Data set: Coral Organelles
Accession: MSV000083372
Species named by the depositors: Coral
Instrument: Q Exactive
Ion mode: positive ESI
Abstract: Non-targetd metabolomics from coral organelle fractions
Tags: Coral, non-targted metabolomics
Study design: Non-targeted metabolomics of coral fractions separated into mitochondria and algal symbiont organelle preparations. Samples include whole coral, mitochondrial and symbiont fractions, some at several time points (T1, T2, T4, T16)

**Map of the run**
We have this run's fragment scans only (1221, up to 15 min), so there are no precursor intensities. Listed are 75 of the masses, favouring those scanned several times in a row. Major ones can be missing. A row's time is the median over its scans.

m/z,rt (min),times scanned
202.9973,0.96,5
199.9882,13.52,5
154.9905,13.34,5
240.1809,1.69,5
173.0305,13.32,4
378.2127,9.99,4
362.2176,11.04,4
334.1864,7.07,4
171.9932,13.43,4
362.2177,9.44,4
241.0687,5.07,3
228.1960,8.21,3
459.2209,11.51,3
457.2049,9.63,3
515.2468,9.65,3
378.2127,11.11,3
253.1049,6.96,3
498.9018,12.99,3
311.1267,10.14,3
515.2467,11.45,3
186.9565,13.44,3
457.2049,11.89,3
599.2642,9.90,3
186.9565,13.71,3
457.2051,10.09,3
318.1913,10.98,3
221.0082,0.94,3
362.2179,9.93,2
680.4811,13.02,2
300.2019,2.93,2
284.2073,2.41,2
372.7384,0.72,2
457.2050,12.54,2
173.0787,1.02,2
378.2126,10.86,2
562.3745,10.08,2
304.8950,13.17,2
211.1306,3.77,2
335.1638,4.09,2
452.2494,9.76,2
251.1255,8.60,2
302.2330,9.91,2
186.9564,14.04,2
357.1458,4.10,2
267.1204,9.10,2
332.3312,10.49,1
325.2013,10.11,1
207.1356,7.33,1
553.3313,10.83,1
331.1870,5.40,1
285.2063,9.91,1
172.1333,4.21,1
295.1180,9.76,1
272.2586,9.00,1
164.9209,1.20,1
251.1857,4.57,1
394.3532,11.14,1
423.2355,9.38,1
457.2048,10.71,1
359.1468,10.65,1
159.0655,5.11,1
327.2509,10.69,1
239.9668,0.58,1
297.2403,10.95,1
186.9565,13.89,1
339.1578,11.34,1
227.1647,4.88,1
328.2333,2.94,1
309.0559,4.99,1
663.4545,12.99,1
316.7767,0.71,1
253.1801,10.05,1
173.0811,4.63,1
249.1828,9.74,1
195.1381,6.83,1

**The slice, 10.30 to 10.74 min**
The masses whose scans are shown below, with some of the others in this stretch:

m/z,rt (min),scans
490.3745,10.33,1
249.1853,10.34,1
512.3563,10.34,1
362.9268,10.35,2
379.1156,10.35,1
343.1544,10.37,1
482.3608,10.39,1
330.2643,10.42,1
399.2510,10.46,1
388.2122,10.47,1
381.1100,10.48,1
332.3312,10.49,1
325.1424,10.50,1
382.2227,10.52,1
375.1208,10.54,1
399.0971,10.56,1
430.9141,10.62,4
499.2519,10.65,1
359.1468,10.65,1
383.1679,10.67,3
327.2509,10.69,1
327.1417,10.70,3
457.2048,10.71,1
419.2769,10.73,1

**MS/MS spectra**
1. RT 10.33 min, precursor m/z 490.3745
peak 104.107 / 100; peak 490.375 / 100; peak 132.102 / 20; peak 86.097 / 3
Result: [M+H]+ of C26H51NO7; probably LDGCC 16:0, CCCCCCCCCCCCCCCC(=O)OCC(O)COC(OCC[N+](C)(C)C)C(=O)[O-] or a near isomer. Estimated probability 0.84.
Assigned peaks: m/z 490.375 C26H52NO7+ precursor; m/z 132.102 C6H14NO2+; m/z 104.107 C5H14NO+

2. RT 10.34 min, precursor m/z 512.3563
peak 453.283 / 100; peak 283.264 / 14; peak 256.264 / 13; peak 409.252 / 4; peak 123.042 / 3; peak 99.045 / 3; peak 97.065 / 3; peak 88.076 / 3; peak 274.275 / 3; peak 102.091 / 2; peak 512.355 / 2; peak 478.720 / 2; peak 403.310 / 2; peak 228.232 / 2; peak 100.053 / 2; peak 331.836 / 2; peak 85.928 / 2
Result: Comes out with scan 1, and the two masses fit one molecule, C26H51NO7, as [M+H]+ there and [M+Na]+ here. [M+Na]+ of C26H51NO7; probably LDGCC 16:0, CCCCCCCCCCCCCCCC(=O)OCC(O)COC(OCC[N+](C)(C)C)C(=O)[O-] or a near isomer. This ion alone may not settle the call. Estimated probability 0.78.
Assigned peaks: m/z 512.355 C26H51NNaO7+ precursor; m/z 453.283 C23H42NaO7+ loss of C3H9N; m/z 283.264 C18H35O2+; m/z 256.264 C16H34NO+

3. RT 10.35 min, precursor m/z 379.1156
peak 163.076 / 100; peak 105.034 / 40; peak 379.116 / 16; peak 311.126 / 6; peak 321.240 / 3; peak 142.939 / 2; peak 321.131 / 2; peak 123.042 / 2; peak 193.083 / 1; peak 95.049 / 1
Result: Ion C20H20NaO6+, likely [M+Na]+ of C20H20O6; structure open. Estimated probability 0.80. Class: Benzene and substituted derivatives.
Assigned peaks: m/z 379.116 C20H20NaO6+ precursor; m/z 163.076 C10H11O2+; m/z 105.034 C7H5O+
Structure candidates for C20H20O6 [M+Na]+, most likely first: CC(COC(=O)C(C)OC(=O)c1ccccc1)OC(=O)c1ccccc1 (in silico): 0.06; CC(COC(=O)c1ccccc1)OC(=O)C(C)OC(=O)c1ccccc1 (in silico): 0.04; not listed: 0.90

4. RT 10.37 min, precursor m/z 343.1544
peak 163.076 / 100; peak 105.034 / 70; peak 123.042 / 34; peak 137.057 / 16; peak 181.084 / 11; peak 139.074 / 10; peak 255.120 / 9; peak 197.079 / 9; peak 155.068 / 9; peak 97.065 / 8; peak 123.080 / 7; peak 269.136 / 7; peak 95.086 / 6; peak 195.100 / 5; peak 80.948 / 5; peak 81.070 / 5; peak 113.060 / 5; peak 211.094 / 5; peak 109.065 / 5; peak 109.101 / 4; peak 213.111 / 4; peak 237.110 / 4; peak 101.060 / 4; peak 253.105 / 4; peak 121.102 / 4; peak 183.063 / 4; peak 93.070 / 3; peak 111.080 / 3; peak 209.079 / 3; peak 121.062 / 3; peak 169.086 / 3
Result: Tentatively Di(propylene glycol) dibenzoate, CC(COCC(C)OC(=O)c1ccccc1)OC(=O)c1ccccc1 (C20H22O5, [M+H]+). Estimated probability 0.52. Class: Benzene and substituted derivatives.
Assigned peaks: m/z 163.076 C10H11O2+; m/z 113.060 C6H9O2+; m/z 109.101 C8H13+; m/z 109.065 C7H9O+; m/z 105.034 C7H5O+; m/z 101.060 C5H9O2+; m/z 97.065 C6H9O+; m/z 95.086 C7H11+; m/z 81.070 C6H9+
Structure candidates for C20H22O5 [M+H]+, most likely first: Di(propylene glycol) dibenzoate, CC(COCC(C)OC(=O)c1ccccc1)OC(=O)c1ccccc1: 0.52; 3-(3-benzoyloxypropoxy)propyl benzoate, O=C(OCCCOCCCOC(=O)c1ccccc1)c1ccccc1: 0.08; 2-(2-benzoyloxypropoxy)propyl benzoate, CC(COC(=O)c1ccccc1)OCC(C)OC(=O)c1ccccc1: 0.05; not listed: 0.35

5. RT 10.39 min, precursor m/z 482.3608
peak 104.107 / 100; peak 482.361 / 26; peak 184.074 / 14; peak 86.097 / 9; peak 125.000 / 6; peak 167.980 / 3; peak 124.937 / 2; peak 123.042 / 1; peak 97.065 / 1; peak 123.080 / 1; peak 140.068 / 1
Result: Probably LPC O-16:0, C24H52NO6P, as [M+H]+. Estimated probability 0.84.
Assigned peaks: m/z 482.361 C24H53NO6P+ precursor; m/z 184.074 C5H15NO4P+; m/z 125.000 C2H6O4P+; m/z 104.107 C5H14NO+; m/z 86.097 C5H12N+

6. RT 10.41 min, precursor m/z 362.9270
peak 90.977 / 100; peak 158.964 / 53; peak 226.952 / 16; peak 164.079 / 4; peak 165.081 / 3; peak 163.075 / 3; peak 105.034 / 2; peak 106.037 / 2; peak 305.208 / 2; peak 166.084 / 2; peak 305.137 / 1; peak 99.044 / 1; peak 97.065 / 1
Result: Likely salt cluster ion. Estimated probability 0.94.

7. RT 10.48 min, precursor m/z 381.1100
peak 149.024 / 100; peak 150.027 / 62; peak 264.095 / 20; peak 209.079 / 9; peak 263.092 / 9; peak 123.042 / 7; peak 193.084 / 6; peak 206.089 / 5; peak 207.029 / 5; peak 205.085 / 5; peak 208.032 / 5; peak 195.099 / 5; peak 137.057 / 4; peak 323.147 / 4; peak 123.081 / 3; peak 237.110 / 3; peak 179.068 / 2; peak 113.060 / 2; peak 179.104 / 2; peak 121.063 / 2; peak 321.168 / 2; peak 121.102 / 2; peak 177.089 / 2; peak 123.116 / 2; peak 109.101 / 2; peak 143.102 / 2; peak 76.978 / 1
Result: Ion formula probably C20H22KO5+. This ion alone may not settle the call. Estimated probability 0.75.
Assigned peaks: m/z 263.092 C14H15O5+; m/z 207.029 C10H7O5+; m/z 205.085 C12H13O3+; m/z 149.024 C8H5O3+

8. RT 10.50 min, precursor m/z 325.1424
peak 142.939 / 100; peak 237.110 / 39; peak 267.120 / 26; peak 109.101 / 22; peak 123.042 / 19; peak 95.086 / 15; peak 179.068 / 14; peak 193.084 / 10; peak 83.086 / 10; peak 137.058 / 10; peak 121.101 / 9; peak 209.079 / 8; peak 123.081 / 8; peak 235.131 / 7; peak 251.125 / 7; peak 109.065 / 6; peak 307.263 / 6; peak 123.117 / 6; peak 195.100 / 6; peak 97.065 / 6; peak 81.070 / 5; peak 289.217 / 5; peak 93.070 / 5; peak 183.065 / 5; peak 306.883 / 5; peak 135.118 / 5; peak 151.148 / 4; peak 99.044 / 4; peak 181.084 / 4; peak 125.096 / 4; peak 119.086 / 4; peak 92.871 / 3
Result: Small ions: 123.117 C9H15+, 121.101 C9H13+, 109.101 C8H13+, 109.065 C7H9O+, 97.065 C6H9O+, 95.086 C7H11+, 83.086 C6H11+, 81.070 C6H9+.

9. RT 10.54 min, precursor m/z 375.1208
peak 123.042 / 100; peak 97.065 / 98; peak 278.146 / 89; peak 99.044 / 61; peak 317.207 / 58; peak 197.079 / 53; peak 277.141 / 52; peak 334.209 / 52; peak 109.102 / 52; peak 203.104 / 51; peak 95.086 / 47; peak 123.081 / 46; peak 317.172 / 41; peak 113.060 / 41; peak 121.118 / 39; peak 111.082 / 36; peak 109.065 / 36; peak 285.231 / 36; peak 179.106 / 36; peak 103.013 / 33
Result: Ion formula probably C21H20NaO5+.

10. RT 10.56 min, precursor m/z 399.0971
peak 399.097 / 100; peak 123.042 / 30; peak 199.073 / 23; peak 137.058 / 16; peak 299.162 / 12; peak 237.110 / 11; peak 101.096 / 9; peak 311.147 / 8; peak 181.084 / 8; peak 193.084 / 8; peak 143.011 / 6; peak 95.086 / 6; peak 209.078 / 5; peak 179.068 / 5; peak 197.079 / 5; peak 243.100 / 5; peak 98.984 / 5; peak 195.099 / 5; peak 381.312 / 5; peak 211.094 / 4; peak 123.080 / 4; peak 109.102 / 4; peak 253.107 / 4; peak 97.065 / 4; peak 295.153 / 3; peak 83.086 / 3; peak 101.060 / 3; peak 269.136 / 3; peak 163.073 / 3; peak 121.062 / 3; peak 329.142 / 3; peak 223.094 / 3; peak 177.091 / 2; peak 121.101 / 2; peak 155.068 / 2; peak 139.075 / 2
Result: Small ions: 121.101 C9H13+, 109.102 C8H13+, 101.096 C6H13O+, 101.060 C5H9O2+, 97.065 C6H9O+, 95.086 C7H11+, 83.086 C6H11+. Candidate ion formulas, none certain: C20H19ClF3O3+, score 0.17; C19H19F3O4P+, score 0.10.

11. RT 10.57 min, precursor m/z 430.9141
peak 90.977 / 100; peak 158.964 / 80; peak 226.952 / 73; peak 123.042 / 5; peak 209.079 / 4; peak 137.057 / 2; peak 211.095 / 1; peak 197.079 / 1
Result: Likely salt cluster ion. Estimated probability 0.84.

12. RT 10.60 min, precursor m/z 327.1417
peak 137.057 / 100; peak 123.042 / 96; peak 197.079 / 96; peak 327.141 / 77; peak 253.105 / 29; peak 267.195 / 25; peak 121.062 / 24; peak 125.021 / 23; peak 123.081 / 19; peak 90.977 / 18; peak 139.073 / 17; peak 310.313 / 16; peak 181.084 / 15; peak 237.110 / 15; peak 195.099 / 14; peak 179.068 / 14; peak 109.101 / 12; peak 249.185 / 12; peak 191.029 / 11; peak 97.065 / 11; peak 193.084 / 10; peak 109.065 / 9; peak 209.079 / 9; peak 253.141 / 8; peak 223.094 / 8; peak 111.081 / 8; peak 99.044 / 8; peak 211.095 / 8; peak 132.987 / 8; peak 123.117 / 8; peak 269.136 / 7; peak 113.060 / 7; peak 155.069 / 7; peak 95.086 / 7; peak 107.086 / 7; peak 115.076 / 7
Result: Ion C14H24NaO7+, likely [M+Na]+ of C14H24O7; structure open. Estimated probability 0.84.
Assigned peaks: m/z 327.141 C14H24NaO7+ precursor; m/z 269.136 C12H22NaO5+ loss of C2H2O2; m/z 253.141 C12H22NaO4+ loss of C2H2O3; m/z 253.105 C11H18NaO5+ loss of C3H6O2; m/z 237.110 C11H18NaO4+ loss of C3H6O3; m/z 223.094 C10H16NaO4+; m/z 211.095 C9H16NaO4+; m/z 209.079 C9H14NaO4+; m/z 197.079 C8H14NaO4+; m/z 195.099 C9H16NaO3+; m/z 193.084 C9H14NaO3+; m/z 181.084 C8H14NaO3+; m/z 179.068 C8H12NaO3+; m/z 155.069 C6H12NaO3+; m/z 139.073 C6H12NaO2+; m/z 137.057 C6H10NaO2+; m/z 125.021 C4H6NaO3+; m/z 123.117 C9H15+; m/z 121.062 C6H10NaO+; m/z 115.076 C6H11O2+; m/z 113.060 C6H9O2+; m/z 111.081 C7H11O+; m/z 109.101 C8H13+; m/z 109.065 C7H9O+; m/z 107.086 C8H11+; m/z 99.044 C5H7O2+; m/z 97.065 C6H9O+; m/z 95.086 C7H11+

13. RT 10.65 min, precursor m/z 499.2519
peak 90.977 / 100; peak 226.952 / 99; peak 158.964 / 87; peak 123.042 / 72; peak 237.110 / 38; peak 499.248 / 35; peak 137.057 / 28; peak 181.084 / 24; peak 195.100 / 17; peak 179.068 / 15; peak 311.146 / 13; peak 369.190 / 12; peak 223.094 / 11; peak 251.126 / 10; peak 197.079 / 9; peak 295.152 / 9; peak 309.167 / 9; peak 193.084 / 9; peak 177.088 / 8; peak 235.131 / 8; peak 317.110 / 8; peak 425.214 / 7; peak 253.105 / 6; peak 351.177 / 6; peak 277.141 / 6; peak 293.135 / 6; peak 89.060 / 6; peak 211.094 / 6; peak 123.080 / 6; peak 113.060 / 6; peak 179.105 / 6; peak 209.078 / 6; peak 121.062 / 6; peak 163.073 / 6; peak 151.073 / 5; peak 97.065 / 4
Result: Ion formula probably C23H40NaO10+. Much of the strong signal is not assigned to this ion.

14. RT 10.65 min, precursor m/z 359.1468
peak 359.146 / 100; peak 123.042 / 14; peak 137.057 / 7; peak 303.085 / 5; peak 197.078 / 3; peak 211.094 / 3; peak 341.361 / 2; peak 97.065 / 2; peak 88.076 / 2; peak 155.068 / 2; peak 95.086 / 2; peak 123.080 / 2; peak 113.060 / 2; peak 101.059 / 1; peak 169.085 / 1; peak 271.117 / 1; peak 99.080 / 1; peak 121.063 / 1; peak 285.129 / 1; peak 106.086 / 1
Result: Ion C18H24NaO6+, likely [M+Na]+ of C18H24O6; structure open. Estimated probability 0.74.
Assigned peaks: m/z 359.146 C18H24NaO6+ precursor; m/z 303.085 C14H16NaO6+ loss of C4H8; m/z 271.117 C13H19O6+ loss of C5H5Na; m/z 211.094 C9H16NaO4+; m/z 197.078 C8H14NaO4+; m/z 169.085 C9H13O3+; m/z 155.068 C6H12NaO3+; m/z 137.057 C6H10NaO2+; m/z 121.063 C6H10NaO+; m/z 113.060 C6H9O2+; m/z 101.059 C5H9O2+; m/z 99.080 C6H11O+; m/z 97.065 C6H9O+; m/z 95.086 C7H11+

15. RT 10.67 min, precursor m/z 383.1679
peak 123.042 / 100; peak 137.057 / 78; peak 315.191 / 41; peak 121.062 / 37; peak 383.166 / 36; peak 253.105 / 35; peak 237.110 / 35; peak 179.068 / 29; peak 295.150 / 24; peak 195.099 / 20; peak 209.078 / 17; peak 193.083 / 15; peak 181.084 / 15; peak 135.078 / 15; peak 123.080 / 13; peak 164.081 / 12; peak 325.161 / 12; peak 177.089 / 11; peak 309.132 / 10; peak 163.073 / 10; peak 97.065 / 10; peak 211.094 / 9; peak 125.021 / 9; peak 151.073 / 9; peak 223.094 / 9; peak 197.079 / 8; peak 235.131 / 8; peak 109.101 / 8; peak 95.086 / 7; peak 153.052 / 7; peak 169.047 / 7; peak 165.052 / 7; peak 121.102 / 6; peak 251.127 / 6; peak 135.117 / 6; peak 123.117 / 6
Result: Ion C17H28NaO8+, likely [M+Na]+ of C17H28O8; structure open. Estimated probability 0.83.
Assigned peaks: m/z 383.166 C17H28NaO8+ precursor; m/z 325.161 C15H26NaO6+ loss of C2H2O2; m/z 309.132 C14H22NaO6+ loss of C3H6O2; m/z 253.105 C11H18NaO5+; m/z 251.127 C12H20NaO4+; m/z 237.110 C11H18NaO4+; m/z 235.131 C12H20NaO3+; m/z 223.094 C10H16NaO4+; m/z 211.094 C9H16NaO4+; m/z 209.078 C9H14NaO4+; m/z 197.079 C8H14NaO4+; m/z 195.099 C9H16NaO3+; m/z 193.083 C9H14NaO3+; m/z 181.084 C8H14NaO3+; m/z 179.068 C8H12NaO3+; m/z 177.089 C9H14NaO2+; m/z 169.047 C6H10NaO4+; m/z 165.052 C7H10NaO3+; m/z 163.073 C8H12NaO2+; m/z 153.052 C6H10NaO3+; m/z 151.073 C7H12NaO2+; m/z 137.057 C6H10NaO2+; m/z 135.117 C10H15+; m/z 135.078 C7H12NaO+; m/z 125.021 C4H6NaO3+; m/z 123.117 C9H15+; m/z 121.102 C9H13+; m/z 121.062 C6H10NaO+; m/z 109.101 C8H13+; m/z 97.065 C6H9O+; m/z 95.086 C7H11+

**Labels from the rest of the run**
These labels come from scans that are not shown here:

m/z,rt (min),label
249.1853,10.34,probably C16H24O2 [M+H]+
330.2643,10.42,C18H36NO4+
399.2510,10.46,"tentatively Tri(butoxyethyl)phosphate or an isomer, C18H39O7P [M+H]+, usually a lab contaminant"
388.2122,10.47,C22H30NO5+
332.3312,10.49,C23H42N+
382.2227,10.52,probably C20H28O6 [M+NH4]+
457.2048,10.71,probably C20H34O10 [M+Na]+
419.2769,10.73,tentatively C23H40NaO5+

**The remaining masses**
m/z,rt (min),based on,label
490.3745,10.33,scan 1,"likely LDGCC 16:0 or an isomer, C26H51NO7 [M+H]+"
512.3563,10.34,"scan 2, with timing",probably [M+Na]+ of the molecule that gives 490.3745 (likely LDGCC 16:0 or an isomer)
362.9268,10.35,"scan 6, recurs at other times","probably a salt cluster ion (perhaps background, or a peak's tail)"
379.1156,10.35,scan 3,probably C20H20O6 [M+Na]+
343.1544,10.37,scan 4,"tentatively Di(propylene glycol) dibenzoate, C20H22O5 [M+H]+, usually a lab contaminant"
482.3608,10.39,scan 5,"likely LPC O-16:0, C24H52NO6P [M+H]+"
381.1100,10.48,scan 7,tentatively C20H22KO5+
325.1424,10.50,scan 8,no label
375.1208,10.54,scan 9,tentatively C21H20NaO5+
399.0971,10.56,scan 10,no label
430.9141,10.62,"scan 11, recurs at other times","probably a salt cluster ion (perhaps background, or a peak's tail)"
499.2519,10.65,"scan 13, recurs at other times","tentatively C23H40NaO10+ (the spectrum may be mixed) (perhaps background, or a peak's tail)"
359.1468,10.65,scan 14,probably C18H24O6 [M+Na]+
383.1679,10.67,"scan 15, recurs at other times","probably C17H28O8 [M+Na]+ (perhaps background, or a peak's tail)"
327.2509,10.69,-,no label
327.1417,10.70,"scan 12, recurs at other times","probably C14H24O7 [M+Na]+ (perhaps background, or a peak's tail)"

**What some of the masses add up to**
- At 10.33 min, 2 masses probably come from one molecule, likely LDGCC 16:0 or an isomer (C26H51NO7): 490.3745 [M+H]+ and 512.3563 [M+Na]+.